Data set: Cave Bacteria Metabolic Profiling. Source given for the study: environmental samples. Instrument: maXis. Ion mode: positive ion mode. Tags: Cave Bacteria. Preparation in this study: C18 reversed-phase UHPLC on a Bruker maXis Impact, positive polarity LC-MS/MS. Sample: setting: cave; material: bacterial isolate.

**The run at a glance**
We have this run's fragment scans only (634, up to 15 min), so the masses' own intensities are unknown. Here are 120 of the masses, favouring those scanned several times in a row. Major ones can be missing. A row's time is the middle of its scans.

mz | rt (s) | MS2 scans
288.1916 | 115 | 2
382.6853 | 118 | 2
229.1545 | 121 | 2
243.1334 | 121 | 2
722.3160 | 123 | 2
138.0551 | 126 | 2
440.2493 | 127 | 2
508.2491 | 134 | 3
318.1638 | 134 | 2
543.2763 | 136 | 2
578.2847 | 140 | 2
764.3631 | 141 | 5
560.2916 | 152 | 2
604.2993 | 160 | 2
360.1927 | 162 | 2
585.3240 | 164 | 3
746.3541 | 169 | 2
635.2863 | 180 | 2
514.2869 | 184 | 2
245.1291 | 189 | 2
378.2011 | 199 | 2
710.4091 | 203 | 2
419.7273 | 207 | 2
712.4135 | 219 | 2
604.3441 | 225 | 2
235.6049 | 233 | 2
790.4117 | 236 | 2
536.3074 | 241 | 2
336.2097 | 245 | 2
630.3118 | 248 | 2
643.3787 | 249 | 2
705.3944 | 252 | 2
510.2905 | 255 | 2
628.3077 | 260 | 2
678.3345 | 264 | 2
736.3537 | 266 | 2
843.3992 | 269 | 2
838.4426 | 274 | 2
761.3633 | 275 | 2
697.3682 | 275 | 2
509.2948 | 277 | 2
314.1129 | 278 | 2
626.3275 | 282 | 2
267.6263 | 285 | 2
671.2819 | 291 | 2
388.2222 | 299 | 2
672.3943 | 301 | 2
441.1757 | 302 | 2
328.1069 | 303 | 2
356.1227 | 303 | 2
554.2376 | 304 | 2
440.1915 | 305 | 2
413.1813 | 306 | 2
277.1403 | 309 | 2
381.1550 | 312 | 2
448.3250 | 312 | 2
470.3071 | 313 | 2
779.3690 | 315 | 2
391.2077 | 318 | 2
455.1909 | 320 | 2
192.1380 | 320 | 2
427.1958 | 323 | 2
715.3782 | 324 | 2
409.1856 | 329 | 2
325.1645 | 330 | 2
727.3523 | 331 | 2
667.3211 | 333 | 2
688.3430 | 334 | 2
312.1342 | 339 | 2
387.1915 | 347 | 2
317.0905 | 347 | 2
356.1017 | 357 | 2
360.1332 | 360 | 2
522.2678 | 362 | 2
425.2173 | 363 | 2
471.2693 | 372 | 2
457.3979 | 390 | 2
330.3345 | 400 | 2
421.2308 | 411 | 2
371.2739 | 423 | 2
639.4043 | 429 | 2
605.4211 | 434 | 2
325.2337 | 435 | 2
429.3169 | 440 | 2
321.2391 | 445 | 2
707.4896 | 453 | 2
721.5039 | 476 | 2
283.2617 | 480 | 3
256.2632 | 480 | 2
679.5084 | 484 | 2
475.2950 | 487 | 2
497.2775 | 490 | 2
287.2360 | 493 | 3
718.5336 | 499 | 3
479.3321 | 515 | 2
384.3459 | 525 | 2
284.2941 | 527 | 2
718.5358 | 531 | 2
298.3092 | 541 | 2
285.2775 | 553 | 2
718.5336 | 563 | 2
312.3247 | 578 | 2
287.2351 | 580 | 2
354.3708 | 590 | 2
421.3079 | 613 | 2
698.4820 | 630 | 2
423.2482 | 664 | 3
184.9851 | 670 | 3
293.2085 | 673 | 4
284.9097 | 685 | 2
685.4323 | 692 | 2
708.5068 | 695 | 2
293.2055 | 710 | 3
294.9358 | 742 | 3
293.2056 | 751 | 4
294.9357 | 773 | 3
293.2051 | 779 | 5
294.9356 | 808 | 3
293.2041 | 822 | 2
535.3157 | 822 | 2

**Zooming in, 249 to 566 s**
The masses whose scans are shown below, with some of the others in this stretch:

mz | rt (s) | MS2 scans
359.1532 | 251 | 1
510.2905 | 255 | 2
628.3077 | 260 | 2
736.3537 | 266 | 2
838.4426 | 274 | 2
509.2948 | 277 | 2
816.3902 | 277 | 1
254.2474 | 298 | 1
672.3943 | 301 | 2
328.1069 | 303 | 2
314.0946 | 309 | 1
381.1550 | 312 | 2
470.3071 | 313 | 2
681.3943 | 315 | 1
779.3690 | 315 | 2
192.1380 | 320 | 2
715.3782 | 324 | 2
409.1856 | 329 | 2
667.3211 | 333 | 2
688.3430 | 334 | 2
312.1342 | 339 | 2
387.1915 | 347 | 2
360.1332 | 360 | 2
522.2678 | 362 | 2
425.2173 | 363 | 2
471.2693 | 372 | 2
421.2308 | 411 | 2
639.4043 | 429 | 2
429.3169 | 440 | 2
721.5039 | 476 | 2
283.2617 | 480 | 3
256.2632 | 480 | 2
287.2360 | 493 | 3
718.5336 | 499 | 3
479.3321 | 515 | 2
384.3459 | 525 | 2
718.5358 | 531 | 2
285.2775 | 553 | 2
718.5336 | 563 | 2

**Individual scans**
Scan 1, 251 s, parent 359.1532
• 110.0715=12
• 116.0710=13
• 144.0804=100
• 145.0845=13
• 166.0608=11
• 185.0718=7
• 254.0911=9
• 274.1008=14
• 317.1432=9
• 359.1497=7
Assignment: Low-mass fragments fit 116.0710 C5H10NO2+. Formula candidates: C18H23N4O2S+ 0.26. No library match.

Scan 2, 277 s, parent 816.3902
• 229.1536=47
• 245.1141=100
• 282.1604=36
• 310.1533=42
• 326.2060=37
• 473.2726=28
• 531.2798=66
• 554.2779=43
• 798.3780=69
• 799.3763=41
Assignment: Losses from the precursor: H2O to 798.3780. No confident formula. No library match.

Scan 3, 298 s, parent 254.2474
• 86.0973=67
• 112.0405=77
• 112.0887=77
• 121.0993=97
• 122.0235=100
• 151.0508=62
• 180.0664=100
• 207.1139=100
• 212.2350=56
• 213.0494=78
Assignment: Losses from the precursor: C2H2O to 212.2350. Low-mass fragments fit 86.0973 C5H12N+. No confident formula. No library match.

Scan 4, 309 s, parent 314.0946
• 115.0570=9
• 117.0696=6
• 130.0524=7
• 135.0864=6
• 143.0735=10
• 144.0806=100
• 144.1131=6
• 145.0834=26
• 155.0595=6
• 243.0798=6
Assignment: Formula candidates: C16H16N3O2S+ 0.62. If right, neutral C16H15N3O2S, [M+H]+. Under C16H16N3O2S+: assigned product ions: 155.0595 C10H7N2+, 144.0806 C10H10N+, 117.0696 C9H9+, 115.0570 C6H11S+. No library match.

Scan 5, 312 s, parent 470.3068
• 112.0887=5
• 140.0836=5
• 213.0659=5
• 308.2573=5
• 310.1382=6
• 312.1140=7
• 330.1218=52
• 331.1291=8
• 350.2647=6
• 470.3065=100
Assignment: Losses from the precursor: C6H10O5 to 308.2573. No confident formula. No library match.

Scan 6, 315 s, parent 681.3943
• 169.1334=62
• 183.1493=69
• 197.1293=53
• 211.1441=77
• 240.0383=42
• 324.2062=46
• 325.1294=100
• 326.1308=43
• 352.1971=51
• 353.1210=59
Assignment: No confident formula. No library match.

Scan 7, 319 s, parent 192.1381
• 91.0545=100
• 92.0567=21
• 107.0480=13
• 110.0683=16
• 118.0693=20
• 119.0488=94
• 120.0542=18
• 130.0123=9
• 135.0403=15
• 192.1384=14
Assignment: The ion is C12H18NO+. Class: Benzene and substituted derivatives.
Peak assignments:
91.0545 C7H7+
107.0480 C7H7O+
119.0488 C8H7O+
192.1384 C12H18NO+ (precursor)

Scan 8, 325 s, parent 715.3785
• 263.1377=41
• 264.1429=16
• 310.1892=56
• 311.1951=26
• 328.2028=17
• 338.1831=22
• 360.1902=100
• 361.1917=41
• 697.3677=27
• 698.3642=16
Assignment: C42H50F3N4O3+ fits the precursor's mass; [M+H]+ of C42H49F3N4O3. Structure not assigned.
Peak assignments:
697.3677 C42H48F3N4O2+
698.3642 C42H47F3N3O3+

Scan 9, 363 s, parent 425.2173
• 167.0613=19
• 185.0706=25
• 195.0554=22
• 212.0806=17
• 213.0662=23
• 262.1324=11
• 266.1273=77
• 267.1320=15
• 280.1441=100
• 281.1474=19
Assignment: C23H29N4O4+; most likely C23H28N4O4 as [M+H]+. No structure assigned.
Peak assignments:
167.0613 C11H7N2+
185.0706 C11H9N2O+
195.0554 C12H7N2O+
212.0806 C12H10N3O+
213.0662 C12H9N2O2+
262.1324 C17H16N3+
266.1273 C16H16N3O+
280.1441 C17H18N3O+
Candidates for C23H28N4O4 [M+H]+, with the chance of each:
CC(C)CC(NC(=O)c1cc2c(cn1)[nH]c1ccccc12)C(=O)NC(C(=O)O)C(C)C (22%)
CCC(C)C(NC(=O)c1cc2c(cn1)[nH]c1ccccc12)C(=O)NC(C(=O)O)C(C)C (19%)
none of these (59%)

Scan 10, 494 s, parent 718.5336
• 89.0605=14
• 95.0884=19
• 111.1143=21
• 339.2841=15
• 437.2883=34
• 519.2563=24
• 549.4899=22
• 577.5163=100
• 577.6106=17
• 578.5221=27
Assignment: Lipid: PE 34:1 (C39H76NO8P, [M+H]+).
Peak assignments:
549.4899 C35H65O4+
577.5163 C37H69O4+

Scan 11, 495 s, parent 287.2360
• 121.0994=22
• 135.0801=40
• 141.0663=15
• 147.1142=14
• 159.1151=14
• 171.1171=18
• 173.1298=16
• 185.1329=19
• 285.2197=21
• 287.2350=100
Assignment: The ion is C20H31O+.
Peak assignments:
121.0994 C9H13+
135.0801 C9H11O+
159.1151 C12H15+
171.1171 C13H15+
185.1329 C14H17+
287.2350 C20H31O+ (precursor)

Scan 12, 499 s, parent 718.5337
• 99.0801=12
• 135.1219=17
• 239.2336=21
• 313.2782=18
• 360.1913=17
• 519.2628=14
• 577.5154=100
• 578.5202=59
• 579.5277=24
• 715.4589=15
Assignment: [M+H]+ of PE 34:1, C39H76NO8P (rule-based lipid annotation).
Peak assignments:
99.0801 C6H11O+
577.5154 C37H69O4+

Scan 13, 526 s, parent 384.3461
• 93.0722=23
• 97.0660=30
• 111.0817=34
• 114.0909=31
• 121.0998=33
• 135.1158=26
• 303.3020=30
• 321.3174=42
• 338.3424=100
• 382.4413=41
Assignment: The ion is C23H46NO3+.
Peak assignments:
97.0660 C6H9O+
111.0817 C7H11O+
114.0909 C6H12NO+
121.0998 C9H13+
135.1158 C10H15+
303.3020 C22H39+
321.3174 C22H41O+
338.3424 C22H44NO+

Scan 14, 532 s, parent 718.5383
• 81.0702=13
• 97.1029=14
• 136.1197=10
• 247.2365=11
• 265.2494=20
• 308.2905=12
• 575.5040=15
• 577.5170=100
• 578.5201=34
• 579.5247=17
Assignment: Fragments are those of a phosphatidylethanolamine. Mass fits PE 34:1, C39H76NO8P, as [M+H]+.
Peak assignments:
81.0702 C6H9+
97.1029 C7H13+
575.5040 C37H67O4+
577.5170 C37H69O4+

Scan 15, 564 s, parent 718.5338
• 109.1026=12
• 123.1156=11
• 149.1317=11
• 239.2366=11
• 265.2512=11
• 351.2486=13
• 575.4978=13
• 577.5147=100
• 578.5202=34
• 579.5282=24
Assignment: Fragments are those of a phosphatidylethanolamine. Mass fits PE 34:1, C39H76NO8P, as [M+H]+.
Peak assignments:
109.1026 C8H13+
123.1156 C9H15+
149.1317 C11H17+
239.2366 C16H31O+
265.2512 C18H33O+

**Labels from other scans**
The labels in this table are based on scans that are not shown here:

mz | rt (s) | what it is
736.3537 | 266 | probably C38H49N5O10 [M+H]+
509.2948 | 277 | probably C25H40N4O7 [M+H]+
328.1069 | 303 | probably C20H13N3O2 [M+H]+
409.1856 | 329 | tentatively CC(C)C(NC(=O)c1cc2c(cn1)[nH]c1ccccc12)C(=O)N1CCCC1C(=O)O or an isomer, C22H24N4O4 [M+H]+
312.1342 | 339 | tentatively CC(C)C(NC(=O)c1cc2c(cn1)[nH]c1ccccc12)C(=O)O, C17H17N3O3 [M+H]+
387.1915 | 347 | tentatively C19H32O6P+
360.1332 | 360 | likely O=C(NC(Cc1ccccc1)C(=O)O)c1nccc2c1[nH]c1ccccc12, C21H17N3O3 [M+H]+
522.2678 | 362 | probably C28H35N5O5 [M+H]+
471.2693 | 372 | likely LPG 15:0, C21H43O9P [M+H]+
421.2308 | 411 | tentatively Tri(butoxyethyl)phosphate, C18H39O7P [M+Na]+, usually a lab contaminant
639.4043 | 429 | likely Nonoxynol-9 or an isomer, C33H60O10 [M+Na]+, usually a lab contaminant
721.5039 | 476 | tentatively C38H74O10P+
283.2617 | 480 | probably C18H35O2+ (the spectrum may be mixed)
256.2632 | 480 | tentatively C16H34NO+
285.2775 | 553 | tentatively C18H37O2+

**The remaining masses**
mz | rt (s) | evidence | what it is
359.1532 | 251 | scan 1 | not assigned
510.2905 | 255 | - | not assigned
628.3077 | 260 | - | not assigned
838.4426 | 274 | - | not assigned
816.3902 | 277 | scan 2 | not assigned
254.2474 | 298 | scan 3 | not assigned
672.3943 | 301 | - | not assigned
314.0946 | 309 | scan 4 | not assigned
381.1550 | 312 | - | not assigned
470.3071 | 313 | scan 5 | not assigned
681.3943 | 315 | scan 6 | not assigned
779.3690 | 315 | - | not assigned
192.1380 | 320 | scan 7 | C12H18NO+
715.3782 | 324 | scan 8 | probably C42H49F3N4O3 [M+H]+
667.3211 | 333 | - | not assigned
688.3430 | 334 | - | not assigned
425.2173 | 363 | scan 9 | probably C23H28N4O4 [M+H]+
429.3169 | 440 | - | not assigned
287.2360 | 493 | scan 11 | C20H31O+
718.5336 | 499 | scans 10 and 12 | PE 34:1, C39H76NO8P [M+H]+
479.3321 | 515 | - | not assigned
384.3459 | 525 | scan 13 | C23H46NO3+
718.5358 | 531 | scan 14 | PE 34:1, C39H76NO8P [M+H]+
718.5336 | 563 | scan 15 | PE 34:1, C39H76NO8P [M+H]+